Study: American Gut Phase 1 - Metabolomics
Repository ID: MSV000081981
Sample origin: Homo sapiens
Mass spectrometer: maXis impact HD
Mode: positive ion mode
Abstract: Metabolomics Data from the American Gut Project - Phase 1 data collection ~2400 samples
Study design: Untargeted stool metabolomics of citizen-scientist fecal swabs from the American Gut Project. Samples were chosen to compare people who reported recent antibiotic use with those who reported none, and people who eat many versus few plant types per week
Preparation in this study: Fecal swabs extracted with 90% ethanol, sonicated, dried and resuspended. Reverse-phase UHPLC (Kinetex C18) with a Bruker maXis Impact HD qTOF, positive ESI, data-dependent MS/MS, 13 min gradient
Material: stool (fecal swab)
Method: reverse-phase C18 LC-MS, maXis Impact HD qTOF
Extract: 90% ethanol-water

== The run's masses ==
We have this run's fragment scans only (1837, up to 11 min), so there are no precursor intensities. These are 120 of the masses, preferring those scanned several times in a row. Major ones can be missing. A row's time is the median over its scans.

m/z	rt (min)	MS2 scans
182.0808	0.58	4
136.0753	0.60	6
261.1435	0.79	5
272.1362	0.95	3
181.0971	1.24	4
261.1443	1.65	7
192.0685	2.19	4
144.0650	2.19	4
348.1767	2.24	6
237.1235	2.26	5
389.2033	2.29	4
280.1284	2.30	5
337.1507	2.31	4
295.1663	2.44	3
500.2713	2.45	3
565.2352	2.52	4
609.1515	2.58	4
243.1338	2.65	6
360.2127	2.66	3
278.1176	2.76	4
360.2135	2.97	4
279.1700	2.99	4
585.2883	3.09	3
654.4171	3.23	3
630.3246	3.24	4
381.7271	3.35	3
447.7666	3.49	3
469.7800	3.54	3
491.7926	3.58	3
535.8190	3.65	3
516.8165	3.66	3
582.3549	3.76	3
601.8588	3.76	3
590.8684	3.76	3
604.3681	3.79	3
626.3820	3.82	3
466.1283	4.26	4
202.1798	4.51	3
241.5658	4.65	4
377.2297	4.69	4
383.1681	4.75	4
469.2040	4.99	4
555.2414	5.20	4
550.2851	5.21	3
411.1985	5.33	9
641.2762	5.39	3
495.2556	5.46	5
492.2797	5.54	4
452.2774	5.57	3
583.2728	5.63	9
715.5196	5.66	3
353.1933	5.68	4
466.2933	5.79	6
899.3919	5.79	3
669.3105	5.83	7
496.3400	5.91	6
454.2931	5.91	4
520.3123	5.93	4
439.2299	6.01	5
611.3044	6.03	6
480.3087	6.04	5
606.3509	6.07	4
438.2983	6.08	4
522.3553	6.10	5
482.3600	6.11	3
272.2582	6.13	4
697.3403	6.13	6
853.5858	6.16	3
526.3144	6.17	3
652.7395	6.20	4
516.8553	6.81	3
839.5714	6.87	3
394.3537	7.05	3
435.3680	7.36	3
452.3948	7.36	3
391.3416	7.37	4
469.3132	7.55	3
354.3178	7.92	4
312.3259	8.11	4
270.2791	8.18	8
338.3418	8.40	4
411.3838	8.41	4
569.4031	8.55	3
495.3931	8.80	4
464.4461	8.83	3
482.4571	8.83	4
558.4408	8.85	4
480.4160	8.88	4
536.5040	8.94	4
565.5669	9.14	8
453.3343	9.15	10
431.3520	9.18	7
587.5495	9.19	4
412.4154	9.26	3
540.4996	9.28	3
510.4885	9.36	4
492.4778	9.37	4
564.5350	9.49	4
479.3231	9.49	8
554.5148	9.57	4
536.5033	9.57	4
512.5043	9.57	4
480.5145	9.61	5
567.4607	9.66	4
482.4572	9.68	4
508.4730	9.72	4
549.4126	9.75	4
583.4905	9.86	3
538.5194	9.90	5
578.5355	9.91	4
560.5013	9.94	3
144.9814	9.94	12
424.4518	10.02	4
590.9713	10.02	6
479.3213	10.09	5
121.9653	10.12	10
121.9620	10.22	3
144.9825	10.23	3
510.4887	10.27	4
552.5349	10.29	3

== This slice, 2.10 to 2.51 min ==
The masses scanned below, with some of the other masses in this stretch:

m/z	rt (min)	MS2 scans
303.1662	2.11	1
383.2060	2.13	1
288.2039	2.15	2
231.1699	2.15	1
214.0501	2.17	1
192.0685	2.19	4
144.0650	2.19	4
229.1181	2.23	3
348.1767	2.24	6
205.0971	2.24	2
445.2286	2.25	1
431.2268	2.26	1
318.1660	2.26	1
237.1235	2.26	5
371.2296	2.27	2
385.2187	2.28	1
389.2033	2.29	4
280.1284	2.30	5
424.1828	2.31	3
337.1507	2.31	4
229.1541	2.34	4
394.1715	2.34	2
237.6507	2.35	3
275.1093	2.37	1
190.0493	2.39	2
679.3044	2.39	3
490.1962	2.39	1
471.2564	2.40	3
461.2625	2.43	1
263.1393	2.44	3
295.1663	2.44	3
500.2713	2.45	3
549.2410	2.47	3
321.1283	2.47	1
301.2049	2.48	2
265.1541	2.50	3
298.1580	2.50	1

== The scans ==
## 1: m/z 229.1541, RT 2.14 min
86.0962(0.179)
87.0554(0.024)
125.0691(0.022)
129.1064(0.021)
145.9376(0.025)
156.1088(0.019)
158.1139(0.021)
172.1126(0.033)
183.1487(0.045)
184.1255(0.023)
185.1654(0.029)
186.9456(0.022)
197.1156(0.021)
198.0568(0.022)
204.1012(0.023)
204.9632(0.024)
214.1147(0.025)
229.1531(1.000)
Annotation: C11H21N2O3+; most likely C11H20N2O3 as [M+H]+. No structure assigned.

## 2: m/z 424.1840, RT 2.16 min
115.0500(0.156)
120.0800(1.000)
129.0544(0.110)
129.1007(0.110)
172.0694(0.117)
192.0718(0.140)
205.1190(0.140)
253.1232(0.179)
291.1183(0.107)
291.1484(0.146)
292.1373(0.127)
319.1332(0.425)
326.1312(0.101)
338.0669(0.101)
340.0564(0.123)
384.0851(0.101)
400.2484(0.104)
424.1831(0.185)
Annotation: Small ions: 120.0800 C8H10N+. Commonly read as 120.0800 (phenylalanine immonium), though other structures fit.

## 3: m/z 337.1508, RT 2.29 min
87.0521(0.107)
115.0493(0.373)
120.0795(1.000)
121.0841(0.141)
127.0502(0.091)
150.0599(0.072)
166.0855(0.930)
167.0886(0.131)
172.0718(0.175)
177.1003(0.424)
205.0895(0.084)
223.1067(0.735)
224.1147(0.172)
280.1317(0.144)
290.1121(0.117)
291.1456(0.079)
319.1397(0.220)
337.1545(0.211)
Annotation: C15H21N4O5+; most likely C15H20N4O5 as [M+H]+. No structure assigned. Estimated probability 0.97.
Assigned peaks: 319.1397: C15H19N4O4+ (H2O lost); 291.1456: C14H19N4O3+ (CH2O2 lost); 290.1121: C14H16N3O4+ (CH5NO lost); 224.1147: C11H16N2O3+•; 223.1067: C11H15N2O3+; 172.0718: C6H10N3O3+; 166.0855: C9H12NO2+; 127.0502: C5H7N2O2+; 120.0795: C8H10N+; 115.0493: C4H7N2O2+
Structure candidates for C15H20N4O5 [M+H]+, most likely first: NCC(=O)NCC(=O)NCC(=O)NC(Cc1ccccc1)C(=O)O (in silico), p=0.20; other, p=0.80

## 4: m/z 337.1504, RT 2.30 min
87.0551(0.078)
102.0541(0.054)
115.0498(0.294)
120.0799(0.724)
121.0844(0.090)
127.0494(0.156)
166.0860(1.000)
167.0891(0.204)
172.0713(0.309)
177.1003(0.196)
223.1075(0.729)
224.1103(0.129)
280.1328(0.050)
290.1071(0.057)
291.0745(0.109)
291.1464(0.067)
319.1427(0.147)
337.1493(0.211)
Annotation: C15H21N4O5+; most likely C15H20N4O5 as [M+H]+. No structure assigned. Estimated probability 0.98.
Assigned peaks: 337.1493: C15H21N4O5+ (precursor); 223.1075: C11H15N2O3+; 172.0713: C6H10N3O3+; 166.0860: C9H12NO2+; 127.0494: C5H7N2O2+; 120.0799: C8H10N+; 115.0498: C4H7N2O2+; 102.0541: C4H8NO2+; 87.0551: C3H7N2O+
Structure candidates for C15H20N4O5 [M+H]+, most likely first: NCC(=O)NCC(=O)NCC(=O)NC(Cc1ccccc1)C(=O)O (in silico), p=0.20; other, p=0.80

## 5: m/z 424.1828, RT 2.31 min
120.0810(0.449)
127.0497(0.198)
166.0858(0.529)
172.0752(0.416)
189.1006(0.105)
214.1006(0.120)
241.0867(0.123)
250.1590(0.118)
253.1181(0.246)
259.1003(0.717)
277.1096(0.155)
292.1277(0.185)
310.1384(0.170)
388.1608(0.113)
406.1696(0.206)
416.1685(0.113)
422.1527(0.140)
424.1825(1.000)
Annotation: Tentative composition C18H26N5O7+. Estimated probability 0.58.
Assigned peaks: 424.1825: C18H26N5O7+ (precursor); 406.1696: C18H24N5O6+ (H2O lost); 388.1608: C18H22N5O5+ (2 H2O lost); 310.1384: C14H20N3O5+; 292.1277: C14H18N3O4+; 253.1181: C12H17N2O4+; 172.0752: C11H10NO+; 166.0858: C9H12NO2+; 127.0497: C5H7N2O2+; 120.0810: C8H10N+

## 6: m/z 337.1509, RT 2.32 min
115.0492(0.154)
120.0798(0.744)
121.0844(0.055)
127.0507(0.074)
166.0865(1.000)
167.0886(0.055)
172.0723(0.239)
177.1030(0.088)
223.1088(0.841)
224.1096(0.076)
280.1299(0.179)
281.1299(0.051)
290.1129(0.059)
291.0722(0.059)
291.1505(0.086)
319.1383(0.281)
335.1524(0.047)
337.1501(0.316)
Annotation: C15H21N4O5+; most likely C15H20N4O5 as [M+H]+. No structure assigned. Estimated probability 0.98.
Assigned peaks: 337.1501: C15H21N4O5+ (precursor); 319.1383: C15H19N4O4+ (H2O lost); 290.1129: C14H16N3O4+ (CH5NO lost); 223.1088: C14H13N3+•; 166.0865: C9H12NO2+; 127.0507: C5H7N2O2+; 120.0798: C8H10N+; 115.0492: C4H7N2O2+
Structure candidates for C15H20N4O5 [M+H]+, most likely first: NCC(=O)NCC(=O)NCC(=O)NC(Cc1ccccc1)C(=O)O (in silico), p=0.20; other, p=0.80

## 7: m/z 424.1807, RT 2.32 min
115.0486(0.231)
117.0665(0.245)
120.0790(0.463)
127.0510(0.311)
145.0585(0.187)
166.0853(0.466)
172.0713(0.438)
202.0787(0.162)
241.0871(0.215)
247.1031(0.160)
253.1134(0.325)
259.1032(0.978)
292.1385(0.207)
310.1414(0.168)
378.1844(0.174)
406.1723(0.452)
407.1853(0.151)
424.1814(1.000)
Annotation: Tentative composition C18H26N5O7+. Estimated probability 0.58.
Assigned peaks: 424.1814: C18H26N5O7+ (precursor); 406.1723: C18H24N5O6+ (H2O lost); 259.1032: C9H15N4O5+; 253.1134: C7H17N4O6+; 247.1031: C8H15N4O5+; 172.0713: C6H10N3O3+; 166.0853: C9H12NO2+; 117.0665: C4H9N2O2+
Structure candidates for C18H25N5O7 [M+H]+, most likely first: NCC(=O)NCC(=O)NCC(=O)NC(CO)C(=O)NC(Cc1ccccc1)C(=O)O (in silico), p=0.11; other, p=0.89

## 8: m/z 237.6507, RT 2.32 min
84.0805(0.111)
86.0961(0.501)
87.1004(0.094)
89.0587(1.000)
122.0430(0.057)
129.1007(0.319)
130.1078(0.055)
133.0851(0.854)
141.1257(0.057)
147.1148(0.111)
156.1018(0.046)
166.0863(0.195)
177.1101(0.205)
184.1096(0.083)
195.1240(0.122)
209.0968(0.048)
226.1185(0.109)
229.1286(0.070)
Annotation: Unassigned.

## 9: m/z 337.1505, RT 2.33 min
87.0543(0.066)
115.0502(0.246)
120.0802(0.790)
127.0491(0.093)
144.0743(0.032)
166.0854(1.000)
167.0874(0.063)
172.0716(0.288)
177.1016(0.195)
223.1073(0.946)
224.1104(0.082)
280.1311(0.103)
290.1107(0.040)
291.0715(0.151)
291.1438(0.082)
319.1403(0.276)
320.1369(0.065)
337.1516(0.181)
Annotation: C15H21N4O5+; most likely C15H20N4O5 as [M+H]+. No structure assigned. Estimated probability 0.99. Likely class: Polypeptides.
Assigned peaks: 337.1516: C15H21N4O5+ (precursor); 319.1403: C15H19N4O4+ (H2O lost); 291.1438: C14H19N4O3+ (CH2O2 lost); 223.1073: C11H15N2O3+; 172.0716: C6H10N3O3+; 166.0854: C9H12NO2+; 127.0491: C5H7N2O2+; 120.0802: C8H10N+; 115.0502: C4H7N2O2+; 87.0543: C3H7N2O+
Structure candidates for C15H20N4O5 [M+H]+, most likely first: NCC(=O)NCC(=O)NCC(=O)NC(Cc1ccccc1)C(=O)O (in silico), p=0.20; other, p=0.80

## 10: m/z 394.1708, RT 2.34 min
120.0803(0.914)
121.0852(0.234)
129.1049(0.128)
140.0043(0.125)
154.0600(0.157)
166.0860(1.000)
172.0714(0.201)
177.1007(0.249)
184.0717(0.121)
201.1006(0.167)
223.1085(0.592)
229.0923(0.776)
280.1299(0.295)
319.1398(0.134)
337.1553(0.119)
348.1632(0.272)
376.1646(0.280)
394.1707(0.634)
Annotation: C17H24N5O6+; most likely C17H23N5O6 as [M+H]+. No structure assigned. Estimated probability 0.95.
Assigned peaks: 394.1707: C17H24N5O6+ (precursor); 319.1398: C15H19N4O4+ (C2H5NO2 lost); 229.0923: C8H13N4O4+; 223.1085: C14H13N3+•; 184.0717: C7H10N3O3+; 172.0714: C6H10N3O3+; 166.0860: C9H12NO2+; 154.0600: C6H8N3O2+; 120.0803: C8H10N+
Structure candidates for C17H23N5O6 [M+H]+, most likely first: NCC(=O)NCC(=O)NCC(=O)NCC(=O)NC(Cc1ccccc1)C(=O)O (in silico), p=0.22; other, p=0.78

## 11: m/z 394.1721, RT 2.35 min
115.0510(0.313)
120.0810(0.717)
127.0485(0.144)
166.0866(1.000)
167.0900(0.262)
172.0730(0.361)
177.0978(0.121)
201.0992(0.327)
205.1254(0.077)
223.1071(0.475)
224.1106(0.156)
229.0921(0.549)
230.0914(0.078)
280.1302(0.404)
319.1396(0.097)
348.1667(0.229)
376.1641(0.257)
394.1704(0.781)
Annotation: C17H24N5O6+; most likely C17H23N5O6 as [M+H]+. No structure assigned. Estimated probability 0.96.
Assigned peaks: 394.1704: C17H24N5O6+ (precursor); 348.1667: C16H22N5O4+ (CH2O2 lost); 319.1396: C15H19N4O4+ (C2H5NO2 lost); 230.0914: C12H12N3O2+; 229.0921: C8H13N4O4+; 223.1071: C11H15N2O3+; 166.0866: C9H12NO2+; 120.0810: C8H10N+
Structure candidates for C17H23N5O6 [M+H]+, most likely first: NCC(=O)NCC(=O)NCC(=O)NCC(=O)NC(Cc1ccccc1)C(=O)O (in silico), p=0.22; other, p=0.78

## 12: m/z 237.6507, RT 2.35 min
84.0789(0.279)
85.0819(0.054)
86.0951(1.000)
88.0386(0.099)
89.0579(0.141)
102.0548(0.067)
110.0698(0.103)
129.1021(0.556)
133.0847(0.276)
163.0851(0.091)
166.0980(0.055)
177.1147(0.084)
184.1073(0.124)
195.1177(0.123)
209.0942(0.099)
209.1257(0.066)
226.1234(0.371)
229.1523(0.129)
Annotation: Unknown.

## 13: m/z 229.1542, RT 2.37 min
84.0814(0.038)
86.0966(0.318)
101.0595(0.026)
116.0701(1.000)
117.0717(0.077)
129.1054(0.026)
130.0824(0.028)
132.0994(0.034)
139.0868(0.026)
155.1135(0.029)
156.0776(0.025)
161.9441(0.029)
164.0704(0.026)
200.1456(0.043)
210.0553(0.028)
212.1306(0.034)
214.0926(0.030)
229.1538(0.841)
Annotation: C11H21N2O3+; most likely C11H20N2O3 as [M+H]+. No structure assigned. Estimated probability 0.93. Likely class: Carboxylic acids and derivatives. This scan alone may not settle the call.
Assigned peaks: 229.1538: C11H21N2O3+ (precursor); 116.0701: C5H10NO2+; 86.0966: C5H12N+
Structure candidates for C11H20N2O3 [M+H]+, most likely first: H-Ile-Pro-OH, CCC(C)C(N)C(=O)N1CCCC1C(=O)O, p=0.17; Leucylproline, CC(C)CC(N)C(=O)N1CCCC1C(=O)O, p=0.13; other, p=0.70

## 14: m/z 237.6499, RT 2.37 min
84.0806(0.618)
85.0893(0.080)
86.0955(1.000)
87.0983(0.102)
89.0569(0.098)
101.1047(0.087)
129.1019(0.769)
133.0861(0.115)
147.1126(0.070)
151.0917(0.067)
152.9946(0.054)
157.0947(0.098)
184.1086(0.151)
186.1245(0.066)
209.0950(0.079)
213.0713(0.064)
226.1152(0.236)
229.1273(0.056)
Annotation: No annotation.

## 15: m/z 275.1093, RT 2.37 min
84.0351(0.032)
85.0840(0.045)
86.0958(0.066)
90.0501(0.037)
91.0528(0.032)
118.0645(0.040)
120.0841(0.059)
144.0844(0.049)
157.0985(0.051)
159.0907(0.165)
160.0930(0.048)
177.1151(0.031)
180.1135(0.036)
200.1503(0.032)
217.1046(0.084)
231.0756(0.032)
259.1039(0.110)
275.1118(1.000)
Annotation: Small ions: 118.0645 C8H8N+, 86.0958 C5H12N+. Commonly read as 86.0958 (leucine or isoleucine immonium), though other structures fit.

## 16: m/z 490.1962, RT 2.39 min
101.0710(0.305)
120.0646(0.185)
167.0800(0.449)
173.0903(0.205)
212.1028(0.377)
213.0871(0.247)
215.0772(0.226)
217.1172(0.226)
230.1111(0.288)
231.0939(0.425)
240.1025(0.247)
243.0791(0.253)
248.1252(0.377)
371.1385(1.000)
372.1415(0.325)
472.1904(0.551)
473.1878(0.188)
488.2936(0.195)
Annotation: Tentative composition C19H32N5O8S+. Estimated probability 0.59.
Assigned peaks: 240.1025: C15H14NO2+; 230.1111: C15H18S+•; 217.1172: C9H17N2O4+; 215.0772: C7H11N4O4+; 213.0871: C9H13N2O4+; 212.1028: C9H14N3O3+; 120.0646: C4H10NO3+; 101.0710: C4H9N2O+

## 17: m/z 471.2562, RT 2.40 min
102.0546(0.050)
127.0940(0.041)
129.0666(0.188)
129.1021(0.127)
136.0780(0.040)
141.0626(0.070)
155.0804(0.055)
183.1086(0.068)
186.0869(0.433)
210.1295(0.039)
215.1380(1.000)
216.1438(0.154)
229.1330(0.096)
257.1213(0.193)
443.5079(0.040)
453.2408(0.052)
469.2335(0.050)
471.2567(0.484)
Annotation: Small ions: 129.1021 C6H13N2O+, 102.0546 C4H8NO2+.

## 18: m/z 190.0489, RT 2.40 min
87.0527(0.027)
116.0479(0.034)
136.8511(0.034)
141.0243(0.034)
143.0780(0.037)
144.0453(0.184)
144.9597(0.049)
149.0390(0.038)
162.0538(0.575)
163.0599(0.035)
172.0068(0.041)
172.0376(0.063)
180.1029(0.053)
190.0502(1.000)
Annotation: C10H8NO3+; most likely C10H7NO3 as [M+H]+. No structure assigned. This scan alone may not settle the call. Estimated probability 0.91.
Assigned peaks: 190.0502: C10H8NO3+ (precursor); 162.0538: C9H8NO2+ (CO lost)
Structure candidates for C10H7NO3 [M+H]+, most likely first: Kynurenic acid, O=C(O)c1cc(=O)c2ccccc2[nH]1, p=0.28; 8-hydroxy-2-quinolinecarboxylic acid, O=C(O)c1ccc2cccc(O)c2n1, p=0.08; other, p=0.64

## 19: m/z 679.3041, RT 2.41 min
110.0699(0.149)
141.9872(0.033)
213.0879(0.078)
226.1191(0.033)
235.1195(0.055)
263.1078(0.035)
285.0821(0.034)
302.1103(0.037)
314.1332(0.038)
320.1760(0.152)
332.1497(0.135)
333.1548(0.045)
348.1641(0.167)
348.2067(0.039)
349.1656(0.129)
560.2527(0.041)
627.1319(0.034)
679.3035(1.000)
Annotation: Tentative composition C27H51O19+. This scan alone may not settle the call.

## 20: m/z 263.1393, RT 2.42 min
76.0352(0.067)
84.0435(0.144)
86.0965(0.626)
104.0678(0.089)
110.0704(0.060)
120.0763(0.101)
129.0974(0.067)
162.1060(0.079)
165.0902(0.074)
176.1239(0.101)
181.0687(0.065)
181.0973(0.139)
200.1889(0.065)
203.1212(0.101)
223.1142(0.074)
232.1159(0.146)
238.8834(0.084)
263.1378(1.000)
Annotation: C14H19N2O3+; most likely C14H18N2O3 as [M+H]+. No structure assigned.

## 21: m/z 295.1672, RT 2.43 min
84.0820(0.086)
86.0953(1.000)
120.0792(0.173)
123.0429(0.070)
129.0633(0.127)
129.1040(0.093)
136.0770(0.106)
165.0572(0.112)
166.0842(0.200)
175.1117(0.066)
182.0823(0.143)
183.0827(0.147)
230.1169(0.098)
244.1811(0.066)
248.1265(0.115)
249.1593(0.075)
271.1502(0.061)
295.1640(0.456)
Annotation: Tentatively H-Leu-Tyr-OH, CC(C)CC(N)C(=O)NC(Cc1ccc(O)cc1)C(=O)O or a related isomer (C15H22N2O4, [M+H]+). Estimated probability 0.54. Likely class: Carboxylic acids and derivatives. This scan alone may not settle the call.
Assigned peaks: 295.1640: C15H23N2O4+ (precursor); 249.1593: C14H21N2O2+ (CH2O2 lost); 248.1265: C14H18NO3+ (CH5NO lost); 230.1169: C14H16NO2+; 182.0823: C12H10N2+•; 175.1117: C12H15O+; 165.0572: C12H7N+•; 123.0429: C7H7O2+; 86.0953: C5H12N+
Structure candidates for C15H22N2O4 [M+H]+, most likely first: H-Leu-Tyr-OH, CC(C)CC(N)C(=O)NC(Cc1ccc(O)cc1)C(=O)O, p=0.32; Ile-Tyr, CCC(C)C(N)C(=O)NC(Cc1ccc(O)cc1)C(=O)O, p=0.03; H-Tyr-Leu-OH, CC(C)CC(NC(=O)C(N)Cc1ccc(O)cc1)C(=O)O, p=0.03; other, p=0.62

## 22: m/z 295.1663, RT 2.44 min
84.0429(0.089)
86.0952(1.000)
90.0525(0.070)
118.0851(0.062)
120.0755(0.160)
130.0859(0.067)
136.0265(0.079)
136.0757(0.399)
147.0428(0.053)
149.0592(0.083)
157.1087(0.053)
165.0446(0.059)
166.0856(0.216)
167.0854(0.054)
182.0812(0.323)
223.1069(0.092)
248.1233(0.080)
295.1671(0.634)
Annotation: Small ions: 136.0757 C8H10NO+, 118.0851 C5H12NO2+, 86.0952 C5H12N+. Commonly read as 136.0757 (tyrosine immonium), though other structures fit. Formula candidates: C15H23N2O4+, score 0.45. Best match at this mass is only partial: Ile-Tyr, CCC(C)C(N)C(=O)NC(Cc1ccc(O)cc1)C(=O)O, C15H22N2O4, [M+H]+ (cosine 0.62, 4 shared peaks).

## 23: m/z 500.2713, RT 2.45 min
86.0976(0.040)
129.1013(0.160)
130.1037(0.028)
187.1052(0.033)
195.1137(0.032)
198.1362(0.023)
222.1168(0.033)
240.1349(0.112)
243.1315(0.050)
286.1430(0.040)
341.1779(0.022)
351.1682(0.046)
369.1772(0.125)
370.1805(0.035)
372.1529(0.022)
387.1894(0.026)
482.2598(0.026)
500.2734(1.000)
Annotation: Tentative composition C22H38N5O8+. Estimated probability 0.59.
Assigned peaks: 500.2734: C22H38N5O8+ (precursor); 482.2598: C22H36N5O7+ (H2O lost); 387.1894: C21H27N2O5+; 372.1529: C19H22N3O5+; 351.1682: C21H23N2O3+; 243.1315: C9H17N5O3+•; 129.1013: C6H13N2O+

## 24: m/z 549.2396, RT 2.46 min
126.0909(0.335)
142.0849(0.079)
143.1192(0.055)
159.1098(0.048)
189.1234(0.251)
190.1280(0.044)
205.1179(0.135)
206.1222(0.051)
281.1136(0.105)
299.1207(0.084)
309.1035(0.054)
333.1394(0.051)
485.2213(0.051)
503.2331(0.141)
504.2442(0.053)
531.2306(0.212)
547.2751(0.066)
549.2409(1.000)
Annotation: Tentative composition C22H37N4O12+. Estimated probability 0.76.
Assigned peaks: 549.2409: C22H37N4O12+ (precursor); 531.2306: C22H35N4O11+ (H2O lost); 503.2331: C21H35N4O10+ (CH2O2 lost); 485.2213: C21H33N4O9+ (CH2O2 + H2O lost); 309.1035: C9H17N4O8+; 281.1136: C13H17N2O5+; 205.1179: C8H17N2O4+; 189.1234: C8H17N2O3+; 142.0849: C7H12NO2+; 126.0909: C7H12NO+

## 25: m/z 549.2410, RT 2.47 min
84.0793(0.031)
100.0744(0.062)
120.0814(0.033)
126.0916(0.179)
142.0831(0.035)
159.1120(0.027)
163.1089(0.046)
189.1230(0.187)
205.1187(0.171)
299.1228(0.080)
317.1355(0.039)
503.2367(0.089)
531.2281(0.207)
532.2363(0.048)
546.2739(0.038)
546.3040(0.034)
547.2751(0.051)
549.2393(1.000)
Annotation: Tentative composition C22H37N4O12+. Estimated probability 0.59.
Assigned peaks: 549.2393: C22H37N4O12+ (precursor); 532.2363: C22H36N4O11+•; 531.2281: C22H35N4O11+ (H2O lost); 299.1228: C13H19N2O6+; 205.1187: C8H17N2O4+; 189.1230: C8H17N2O3+; 163.1089: C9H13N3+•; 159.1120: C7H15N2O2+; 126.0916: C7H12NO+

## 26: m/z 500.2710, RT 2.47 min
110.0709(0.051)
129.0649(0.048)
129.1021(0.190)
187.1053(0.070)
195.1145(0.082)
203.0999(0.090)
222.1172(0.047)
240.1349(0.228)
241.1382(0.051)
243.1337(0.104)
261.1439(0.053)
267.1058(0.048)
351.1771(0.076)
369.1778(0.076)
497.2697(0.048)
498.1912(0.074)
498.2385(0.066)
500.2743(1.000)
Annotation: Small ions: 129.1021 C6H13N2O+, 129.0649 C5H9N2O2+.

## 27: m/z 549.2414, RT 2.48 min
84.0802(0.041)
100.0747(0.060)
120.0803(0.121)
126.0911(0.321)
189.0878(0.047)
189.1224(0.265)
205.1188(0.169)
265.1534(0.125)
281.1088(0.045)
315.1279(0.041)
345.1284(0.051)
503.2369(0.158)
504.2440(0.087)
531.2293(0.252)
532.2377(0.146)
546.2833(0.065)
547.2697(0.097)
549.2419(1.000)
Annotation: Tentative composition C22H37N4O12+. This scan alone may not settle the call. Estimated probability 0.75.
Assigned peaks: 549.2419: C22H37N4O12+ (precursor); 532.2377: C22H36N4O11+•; 531.2293: C22H35N4O11+ (H2O lost); 504.2440: C21H36N4O10+•; 345.1284: C14H21N2O8+; 281.1088: C8H17N4O7+; 265.1534: C14H21N2O3+; 205.1188: C8H17N2O4+; 189.1224: C8H17N2O3+; 126.0911: C7H12NO+; 120.0803: C8H10N+; 100.0747: C5H10NO+; 84.0802: C5H10N+

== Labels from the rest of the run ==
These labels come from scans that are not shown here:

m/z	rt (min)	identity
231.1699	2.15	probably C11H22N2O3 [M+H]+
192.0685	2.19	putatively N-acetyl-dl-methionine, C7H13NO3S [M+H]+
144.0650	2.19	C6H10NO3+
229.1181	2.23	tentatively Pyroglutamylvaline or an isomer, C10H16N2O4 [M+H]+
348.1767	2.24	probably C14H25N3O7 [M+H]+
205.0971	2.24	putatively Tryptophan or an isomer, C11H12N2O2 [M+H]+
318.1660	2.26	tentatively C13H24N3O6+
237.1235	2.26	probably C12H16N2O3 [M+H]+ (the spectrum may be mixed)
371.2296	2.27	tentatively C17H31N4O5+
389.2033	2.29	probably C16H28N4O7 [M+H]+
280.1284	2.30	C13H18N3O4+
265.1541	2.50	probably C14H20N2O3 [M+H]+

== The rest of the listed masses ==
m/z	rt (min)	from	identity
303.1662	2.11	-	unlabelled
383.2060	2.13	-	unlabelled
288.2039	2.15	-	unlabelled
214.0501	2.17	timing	probably [M+Na]+ of the molecule that gives 192.0685 (putatively N-acetyl-dl-methionine)
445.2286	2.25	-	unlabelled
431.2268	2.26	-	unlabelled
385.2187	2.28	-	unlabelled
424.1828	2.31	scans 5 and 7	tentatively C18H26N5O7+
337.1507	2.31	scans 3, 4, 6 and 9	probably C15H20N4O5 [M+H]+
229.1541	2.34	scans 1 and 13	probably C11H20N2O3 [M+H]+
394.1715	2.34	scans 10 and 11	probably C17H23N5O6 [M+H]+
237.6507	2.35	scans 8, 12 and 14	unlabelled
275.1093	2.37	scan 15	unlabelled
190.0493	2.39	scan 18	probably C10H7NO3 [M+H]+
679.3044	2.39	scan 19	tentatively C27H51O19+
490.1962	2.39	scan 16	tentatively C19H32N5O8S+
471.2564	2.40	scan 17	unlabelled
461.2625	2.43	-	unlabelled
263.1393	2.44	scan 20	probably C14H18N2O3 [M+H]+
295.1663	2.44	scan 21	tentatively H-Leu-Tyr-OH or an isomer, C15H22N2O4 [M+H]+
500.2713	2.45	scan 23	tentatively C22H38N5O8+
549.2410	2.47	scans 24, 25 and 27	tentatively C22H37N4O12+
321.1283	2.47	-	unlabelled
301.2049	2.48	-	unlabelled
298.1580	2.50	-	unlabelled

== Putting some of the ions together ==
- At 2.19 min, 2 masses probably come from one molecule, putatively N-acetyl-dl-methionine (C7H13NO3S): 192.0685 [M+H]+ and 214.0501 [M+Na]+.